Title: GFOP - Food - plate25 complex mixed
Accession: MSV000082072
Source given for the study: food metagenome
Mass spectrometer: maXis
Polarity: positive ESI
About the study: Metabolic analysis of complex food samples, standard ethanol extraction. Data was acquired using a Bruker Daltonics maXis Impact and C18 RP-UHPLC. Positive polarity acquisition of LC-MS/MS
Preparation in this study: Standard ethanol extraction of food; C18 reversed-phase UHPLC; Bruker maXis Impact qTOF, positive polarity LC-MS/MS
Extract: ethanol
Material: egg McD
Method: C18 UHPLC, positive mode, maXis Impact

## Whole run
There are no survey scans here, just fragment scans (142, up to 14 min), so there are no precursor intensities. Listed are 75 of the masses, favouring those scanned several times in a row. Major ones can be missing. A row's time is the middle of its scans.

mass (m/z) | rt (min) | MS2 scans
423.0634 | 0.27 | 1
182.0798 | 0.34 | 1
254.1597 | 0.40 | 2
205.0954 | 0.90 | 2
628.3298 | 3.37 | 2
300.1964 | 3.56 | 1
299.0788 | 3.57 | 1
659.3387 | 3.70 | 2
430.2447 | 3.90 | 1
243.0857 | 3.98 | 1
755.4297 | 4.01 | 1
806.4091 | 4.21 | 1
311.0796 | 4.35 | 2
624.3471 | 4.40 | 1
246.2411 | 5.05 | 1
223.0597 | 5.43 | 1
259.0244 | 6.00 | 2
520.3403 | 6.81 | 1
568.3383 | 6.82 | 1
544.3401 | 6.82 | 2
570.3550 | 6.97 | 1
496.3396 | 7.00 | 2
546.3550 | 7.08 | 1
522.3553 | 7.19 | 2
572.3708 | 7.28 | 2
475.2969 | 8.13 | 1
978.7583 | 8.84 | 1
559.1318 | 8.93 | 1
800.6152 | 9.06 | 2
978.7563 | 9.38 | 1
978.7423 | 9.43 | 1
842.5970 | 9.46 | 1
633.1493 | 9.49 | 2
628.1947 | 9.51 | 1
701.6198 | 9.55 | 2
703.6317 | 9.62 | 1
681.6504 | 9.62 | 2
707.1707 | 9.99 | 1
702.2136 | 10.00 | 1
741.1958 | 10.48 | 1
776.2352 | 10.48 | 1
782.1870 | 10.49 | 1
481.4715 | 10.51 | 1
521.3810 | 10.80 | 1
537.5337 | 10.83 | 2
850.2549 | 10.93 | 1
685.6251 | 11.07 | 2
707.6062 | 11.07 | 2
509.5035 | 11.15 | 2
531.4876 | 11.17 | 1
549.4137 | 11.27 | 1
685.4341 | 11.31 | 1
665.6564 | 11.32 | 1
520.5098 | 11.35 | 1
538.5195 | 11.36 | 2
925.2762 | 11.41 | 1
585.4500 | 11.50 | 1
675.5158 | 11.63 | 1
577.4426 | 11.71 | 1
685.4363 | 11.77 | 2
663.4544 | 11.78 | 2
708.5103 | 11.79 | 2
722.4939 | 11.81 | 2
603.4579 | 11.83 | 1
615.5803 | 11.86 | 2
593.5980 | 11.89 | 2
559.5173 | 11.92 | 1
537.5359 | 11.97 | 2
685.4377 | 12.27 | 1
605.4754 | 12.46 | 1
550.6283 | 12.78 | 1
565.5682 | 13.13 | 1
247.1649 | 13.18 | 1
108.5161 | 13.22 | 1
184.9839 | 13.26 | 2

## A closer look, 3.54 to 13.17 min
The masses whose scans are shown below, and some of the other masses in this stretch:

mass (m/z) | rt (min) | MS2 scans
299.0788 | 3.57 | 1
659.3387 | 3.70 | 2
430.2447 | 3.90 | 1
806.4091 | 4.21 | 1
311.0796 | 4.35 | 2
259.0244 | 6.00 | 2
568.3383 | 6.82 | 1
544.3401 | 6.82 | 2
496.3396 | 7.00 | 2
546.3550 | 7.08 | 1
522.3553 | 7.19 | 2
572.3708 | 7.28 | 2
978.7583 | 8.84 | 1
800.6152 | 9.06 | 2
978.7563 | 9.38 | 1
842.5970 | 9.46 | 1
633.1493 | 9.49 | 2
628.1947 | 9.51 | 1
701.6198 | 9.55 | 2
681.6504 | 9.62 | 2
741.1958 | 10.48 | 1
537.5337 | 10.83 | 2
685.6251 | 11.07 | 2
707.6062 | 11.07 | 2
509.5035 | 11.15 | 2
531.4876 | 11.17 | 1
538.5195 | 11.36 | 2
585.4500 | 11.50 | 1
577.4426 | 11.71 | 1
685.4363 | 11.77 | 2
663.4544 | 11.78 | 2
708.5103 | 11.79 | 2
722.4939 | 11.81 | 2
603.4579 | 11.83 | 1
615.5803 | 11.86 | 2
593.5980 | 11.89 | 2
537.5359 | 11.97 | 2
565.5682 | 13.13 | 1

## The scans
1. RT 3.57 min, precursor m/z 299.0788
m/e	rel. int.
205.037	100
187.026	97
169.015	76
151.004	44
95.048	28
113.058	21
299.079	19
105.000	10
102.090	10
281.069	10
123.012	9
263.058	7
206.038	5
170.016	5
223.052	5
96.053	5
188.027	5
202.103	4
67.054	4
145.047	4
Likely calcium adduct ion: CaC12H19O6+. Estimated probability 0.54.

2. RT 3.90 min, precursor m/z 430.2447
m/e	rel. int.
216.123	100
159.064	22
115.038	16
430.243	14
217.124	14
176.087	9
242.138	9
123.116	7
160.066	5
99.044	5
[M+H]+ of C21H35NO8, probably COC(=O)CCC(=O)OCCN1C(C)(C)CC(OC(=O)CCC(=O)OC)CC1(C)C. Estimated probability 0.78. Class: Carboxylic acids and derivatives.
Annotated peaks: 99.044 C5H7O2+; 115.038 C5H7O3+ from *C(=O)CCC(=O)OC; 123.116 C9H15+; 159.064 C7H11O4+ from *CCOC(=O)CCC(=O)OC; 216.123 C10H18NO4+; 242.138 C12H20NO4+; 430.243 C21H36NO8+ precursor
Possible structures for C21H35NO8 [M+H]+ (probability): COC(=O)CCC(=O)OCCN1C(C)(C)CC(OC(=O)CCC(=O)OC)CC1(C)C, p=0.78; not listed, p=0.22

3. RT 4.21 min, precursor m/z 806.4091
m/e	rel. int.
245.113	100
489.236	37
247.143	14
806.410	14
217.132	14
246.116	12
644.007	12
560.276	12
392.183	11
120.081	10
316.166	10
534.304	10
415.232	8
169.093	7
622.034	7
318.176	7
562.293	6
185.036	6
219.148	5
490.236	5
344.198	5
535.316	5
[M+H]+ of C41H55N7O10; a weak lead is CC(NC(=O)C(NC(=O)C(N)Cc1ccccc1)C(C)C)C(=O)N1CCCC1C(=O)NC(Cc1ccccc1)C(=O)N1CCCC1C(=O)NC(CCC(=O)O)C(=O)O or something close to it. Estimated probability 0.58.
Annotated peaks: 120.081 C8H10N+; 217.132 C13H17N2O+; 219.148 C13H19N2O+; 247.143 C14H19N2O2+; 318.176 C12H24N5O5+; 344.198 C24H26NO+; 806.410 C41H56N7O10+ precursor

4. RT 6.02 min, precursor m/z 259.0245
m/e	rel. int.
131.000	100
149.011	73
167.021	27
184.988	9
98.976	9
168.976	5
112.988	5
Reads as metal adduct ion. Estimated probability 0.82.

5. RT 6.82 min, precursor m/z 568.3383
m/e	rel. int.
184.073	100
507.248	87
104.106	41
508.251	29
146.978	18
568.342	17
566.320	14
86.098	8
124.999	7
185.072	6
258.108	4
Ion formula C30H51NO7P+; adduct and structure open. This scan alone may not settle the call.

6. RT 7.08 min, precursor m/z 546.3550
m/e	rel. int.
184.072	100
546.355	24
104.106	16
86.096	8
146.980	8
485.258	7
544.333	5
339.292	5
Likely the lipid LPC 20:3 (C28H52NO7P, [M+H]+). Estimated probability 0.72.
Annotated peaks: 86.096 C5H12N+; 104.106 C5H14NO+; 184.072 C5H15NO4P+; 546.355 C28H53NO7P+ precursor

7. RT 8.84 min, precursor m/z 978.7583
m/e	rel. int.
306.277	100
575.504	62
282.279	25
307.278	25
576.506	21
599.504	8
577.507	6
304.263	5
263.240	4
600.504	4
Ion C57H105NO9P+, likely [M+H]+ of C57H104NO9P; structure open. Estimated probability 0.98.
Annotated peaks: 304.263 C20H34NO+; 306.277 C20H36NO+; 600.504 C35H71NO4P+

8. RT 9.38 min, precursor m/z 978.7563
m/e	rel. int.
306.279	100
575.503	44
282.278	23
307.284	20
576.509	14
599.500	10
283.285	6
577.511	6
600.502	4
Ion C57H105NO9P+, likely [M+H]+ of C57H104NO9P; structure open. Estimated probability 0.98. Class: Glycerophospholipids.
Annotated peaks: 282.278 C18H36NO+; 306.279 C20H36NO+; 599.500 C39H67O4+

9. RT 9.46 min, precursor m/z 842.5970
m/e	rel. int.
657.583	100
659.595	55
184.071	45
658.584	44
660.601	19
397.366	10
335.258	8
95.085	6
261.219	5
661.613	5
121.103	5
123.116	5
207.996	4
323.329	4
Ion C46H85NO10P+, likely [M+H]+ of C46H84NO10P; structure open. Estimated probability 0.78.
Annotated peaks: 95.085 C7H11+; 123.116 C9H15+; 184.071 C5H15NO4P+; 261.219 C18H29O+; 323.329 C22H43O+; 335.258 C21H35O3+; 397.366 C25H49O3+; 659.595 C43H79O4+

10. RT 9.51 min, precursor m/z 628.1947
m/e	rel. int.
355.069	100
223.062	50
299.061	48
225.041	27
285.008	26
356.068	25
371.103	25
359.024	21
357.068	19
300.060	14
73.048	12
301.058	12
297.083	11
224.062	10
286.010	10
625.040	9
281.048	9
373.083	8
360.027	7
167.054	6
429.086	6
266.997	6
Reads as siloxane background ion. Estimated probability 0.95.

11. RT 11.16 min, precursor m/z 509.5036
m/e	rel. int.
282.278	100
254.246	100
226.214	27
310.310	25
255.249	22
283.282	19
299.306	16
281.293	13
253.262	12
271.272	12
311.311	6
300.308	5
[M+H]+ of C32H64N2O2; a weak lead is N-[2-(tetradecanoylamino)ethyl]hexadecanamide, CCCCCCCCCCCCCCCC(=O)NCCNC(=O)CCCCCCCCCCCCC or something close to it. Estimated probability 0.50.
Annotated peaks: 226.214 C14H28NO+; 253.262 C16H33N2+; 254.246 C16H32NO+; 271.272 C16H35N2O+; 281.293 C18H37N2+; 282.278 C18H36NO+; 310.310 C20H40NO+

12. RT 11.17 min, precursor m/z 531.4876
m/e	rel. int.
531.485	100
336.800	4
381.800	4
Elutes with scan 11, and together they fit one molecule, C32H64N2O2, as [M+H]+ there and [M+Na]+ here. So this ion is probably C32H64N2NaO2+.

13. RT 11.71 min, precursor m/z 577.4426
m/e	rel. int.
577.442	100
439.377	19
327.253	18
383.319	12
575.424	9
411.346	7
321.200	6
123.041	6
Best ion formula, uncertain: C33H62NaO6+.
Annotated peaks: 123.041 C5H8NaO2+; 321.200 C17H30NaO4+; 411.346 C25H47O4+; 439.377 C27H51O4+; 577.442 C33H62NaO6+ precursor

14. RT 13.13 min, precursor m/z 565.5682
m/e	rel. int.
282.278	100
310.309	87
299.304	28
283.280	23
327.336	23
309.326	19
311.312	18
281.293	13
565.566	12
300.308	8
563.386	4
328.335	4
[M+H]+ of C36H72N2O2; a weak lead is N-[2-(hexadecanoylamino)ethyl]octadecanamide, CCCCCCCCCCCCCCCCCC(=O)NCCNC(=O)CCCCCCCCCCCCCCC or something close to it. Estimated probability 0.52. Class: Fatty Acyls.
Annotated peaks: 281.293 C18H37N2+; 282.278 C18H36NO+; 299.304 C18H39N2O+; 310.309 C20H40NO+; 327.336 C20H43N2O+; 565.566 C36H73N2O2+ precursor
Possible structures for C36H72N2O2 [M+H]+ (probability): N-[2-(hexadecanoylamino)ethyl]octadecanamide, CCCCCCCCCCCCCCCCCC(=O)NCCNC(=O)CCCCCCCCCCCCCCC, p=0.43; not listed, p=0.57

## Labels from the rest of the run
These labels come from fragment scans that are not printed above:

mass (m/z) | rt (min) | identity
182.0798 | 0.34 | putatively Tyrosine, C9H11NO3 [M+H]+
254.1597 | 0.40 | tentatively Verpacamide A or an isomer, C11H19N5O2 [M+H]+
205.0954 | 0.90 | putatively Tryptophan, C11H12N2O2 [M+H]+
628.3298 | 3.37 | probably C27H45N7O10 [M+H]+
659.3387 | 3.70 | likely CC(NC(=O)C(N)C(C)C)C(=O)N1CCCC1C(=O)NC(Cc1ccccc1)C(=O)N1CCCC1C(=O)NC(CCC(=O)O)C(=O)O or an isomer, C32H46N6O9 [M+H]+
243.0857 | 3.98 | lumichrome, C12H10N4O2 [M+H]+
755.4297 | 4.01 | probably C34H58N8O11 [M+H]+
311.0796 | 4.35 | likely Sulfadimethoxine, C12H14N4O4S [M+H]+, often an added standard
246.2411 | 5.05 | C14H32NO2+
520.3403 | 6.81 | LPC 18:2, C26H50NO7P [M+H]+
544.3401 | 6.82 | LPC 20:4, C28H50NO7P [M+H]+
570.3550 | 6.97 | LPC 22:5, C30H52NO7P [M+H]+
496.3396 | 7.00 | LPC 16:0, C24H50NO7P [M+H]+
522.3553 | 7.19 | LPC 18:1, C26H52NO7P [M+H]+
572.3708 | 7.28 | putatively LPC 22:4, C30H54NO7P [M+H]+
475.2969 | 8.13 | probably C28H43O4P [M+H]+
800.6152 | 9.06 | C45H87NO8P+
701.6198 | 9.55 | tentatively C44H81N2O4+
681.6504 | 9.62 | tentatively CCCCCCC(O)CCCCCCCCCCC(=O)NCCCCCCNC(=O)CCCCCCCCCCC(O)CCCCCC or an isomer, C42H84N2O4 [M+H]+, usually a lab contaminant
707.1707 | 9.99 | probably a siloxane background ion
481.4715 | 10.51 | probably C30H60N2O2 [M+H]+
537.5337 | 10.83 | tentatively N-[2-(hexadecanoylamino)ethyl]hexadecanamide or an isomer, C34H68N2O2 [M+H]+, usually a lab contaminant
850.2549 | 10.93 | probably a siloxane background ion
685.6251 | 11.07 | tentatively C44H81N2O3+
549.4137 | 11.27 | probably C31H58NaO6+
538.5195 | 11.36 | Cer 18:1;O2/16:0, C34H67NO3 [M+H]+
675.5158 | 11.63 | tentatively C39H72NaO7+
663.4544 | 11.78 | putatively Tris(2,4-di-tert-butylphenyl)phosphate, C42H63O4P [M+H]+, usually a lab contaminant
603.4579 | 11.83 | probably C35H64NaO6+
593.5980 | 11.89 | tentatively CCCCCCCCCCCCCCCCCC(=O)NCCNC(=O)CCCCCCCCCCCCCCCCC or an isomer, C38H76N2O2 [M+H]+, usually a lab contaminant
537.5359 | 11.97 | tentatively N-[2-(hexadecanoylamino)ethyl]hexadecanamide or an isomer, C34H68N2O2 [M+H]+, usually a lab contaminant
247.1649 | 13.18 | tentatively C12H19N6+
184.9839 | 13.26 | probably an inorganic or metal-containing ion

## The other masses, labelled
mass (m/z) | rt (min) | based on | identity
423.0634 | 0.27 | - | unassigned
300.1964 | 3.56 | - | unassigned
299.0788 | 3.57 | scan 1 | probably a calcium adduct ion
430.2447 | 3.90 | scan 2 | likely COC(=O)CCC(=O)OCCN1C(C)(C)CC(OC(=O)CCC(=O)OC)CC1(C)C, C21H35NO8 [M+H]+, usually a lab contaminant
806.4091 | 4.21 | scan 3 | tentatively CC(NC(=O)C(NC(=O)C(N)Cc1ccccc1)C(C)C)C(=O)N1CCCC1C(=O)NC(Cc1ccccc1)C(=O)N1CCCC1C(=O)NC(CCC(=O)O)C(=O)O or an isomer, C41H55N7O10 [M+H]+
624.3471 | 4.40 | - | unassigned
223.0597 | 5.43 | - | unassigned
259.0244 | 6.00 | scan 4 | probably a metal adduct ion
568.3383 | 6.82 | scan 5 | probably C30H51NO7P+
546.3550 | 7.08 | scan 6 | likely LPC 20:3, C28H52NO7P [M+H]+
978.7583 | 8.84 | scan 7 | probably C57H104NO9P [M+H]+
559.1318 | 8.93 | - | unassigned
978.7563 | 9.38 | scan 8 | probably C57H104NO9P [M+H]+
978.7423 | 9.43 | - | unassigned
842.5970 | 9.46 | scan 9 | probably C46H84NO10P [M+H]+
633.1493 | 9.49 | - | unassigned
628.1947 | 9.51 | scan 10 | probably a siloxane background ion
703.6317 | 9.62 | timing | probably [M+Na]+ of the molecule that gives 681.6504 (C42H84N2O4), usually a lab contaminant
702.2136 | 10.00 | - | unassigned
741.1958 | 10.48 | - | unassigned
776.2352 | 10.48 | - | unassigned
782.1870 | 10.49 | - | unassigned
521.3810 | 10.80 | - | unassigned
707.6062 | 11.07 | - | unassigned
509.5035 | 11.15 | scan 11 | tentatively N-[2-(tetradecanoylamino)ethyl]hexadecanamide or an isomer, C32H64N2O2 [M+H]+, usually a lab contaminant
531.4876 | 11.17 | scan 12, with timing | probably [M+Na]+ of the molecule that gives 509.5035 (C32H64N2O2), usually a lab contaminant
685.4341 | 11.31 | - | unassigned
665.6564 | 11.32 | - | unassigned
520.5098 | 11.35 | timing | probably [M+H-H2O]+ of the molecule that gives 538.5195 (Cer 18:1;O2/16:0)
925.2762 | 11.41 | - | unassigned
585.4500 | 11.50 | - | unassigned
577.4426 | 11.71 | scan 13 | tentatively C33H62NaO6+
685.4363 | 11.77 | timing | probably [M+Na]+ of the molecule that gives 663.4544 (putatively Tris(2,4-di-tert-butylphenyl)phosphate), usually a lab contaminant
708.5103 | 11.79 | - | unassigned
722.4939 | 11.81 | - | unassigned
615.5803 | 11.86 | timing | probably [M+Na]+ of the molecule that gives 593.5980 (C38H76N2O2), usually a lab contaminant
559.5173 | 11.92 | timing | probably [M+Na]+ of the molecule that gives 537.5359 (tentatively N-[2-(hexadecanoylamino)ethyl]hexadecanamide or an isomer), usually a lab contaminant
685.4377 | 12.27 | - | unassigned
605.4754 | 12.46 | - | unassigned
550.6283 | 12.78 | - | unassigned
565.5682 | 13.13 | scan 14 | tentatively N-[2-(hexadecanoylamino)ethyl]octadecanamide or an isomer, C36H72N2O2 [M+H]+, usually a lab contaminant
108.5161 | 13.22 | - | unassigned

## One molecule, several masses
- At 9.62 min, 2 masses probably come from one molecule, tentatively CCCCCCC(O)CCCCCCCCCCC(=O)NCCCCCCNC(=O)CCCCCCCCCCC(O)CCCCCC or an isomer (C42H84N2O4), usually a lab contaminant: 681.6504 [M+H]+ and 703.6317 [M+Na]+.
- At 11.15 min, 2 masses probably come from one molecule, tentatively N-[2-(tetradecanoylamino)ethyl]hexadecanamide or an isomer (C32H64N2O2), usually a lab contaminant: 509.5035 [M+H]+ and 531.4876 [M+Na]+.
- At 11.36 min, 2 masses probably come from one molecule, Cer 18:1;O2/16:0 (C34H67NO3): 538.5195 [M+H]+ and 520.5098 [M+H-H2O]+.
- At 11.78 min, 2 masses probably come from one molecule, putatively Tris(2,4-di-tert-butylphenyl)phosphate (C42H63O4P), usually a lab contaminant: 663.4544 [M+H]+ and 685.4363 [M+Na]+.
- At 11.89 min, 2 masses probably come from one molecule, tentatively CCCCCCCCCCCCCCCCCC(=O)NCCNC(=O)CCCCCCCCCCCCCCCCC or an isomer (C38H76N2O2), usually a lab contaminant: 593.5980 [M+H]+ and 615.5803 [M+Na]+.
- At 11.97 min, 2 masses probably come from one molecule, tentatively N-[2-(hexadecanoylamino)ethyl]hexadecanamide or an isomer (C34H68N2O2), usually a lab contaminant: 537.5359 [M+H]+ and 559.5173 [M+Na]+.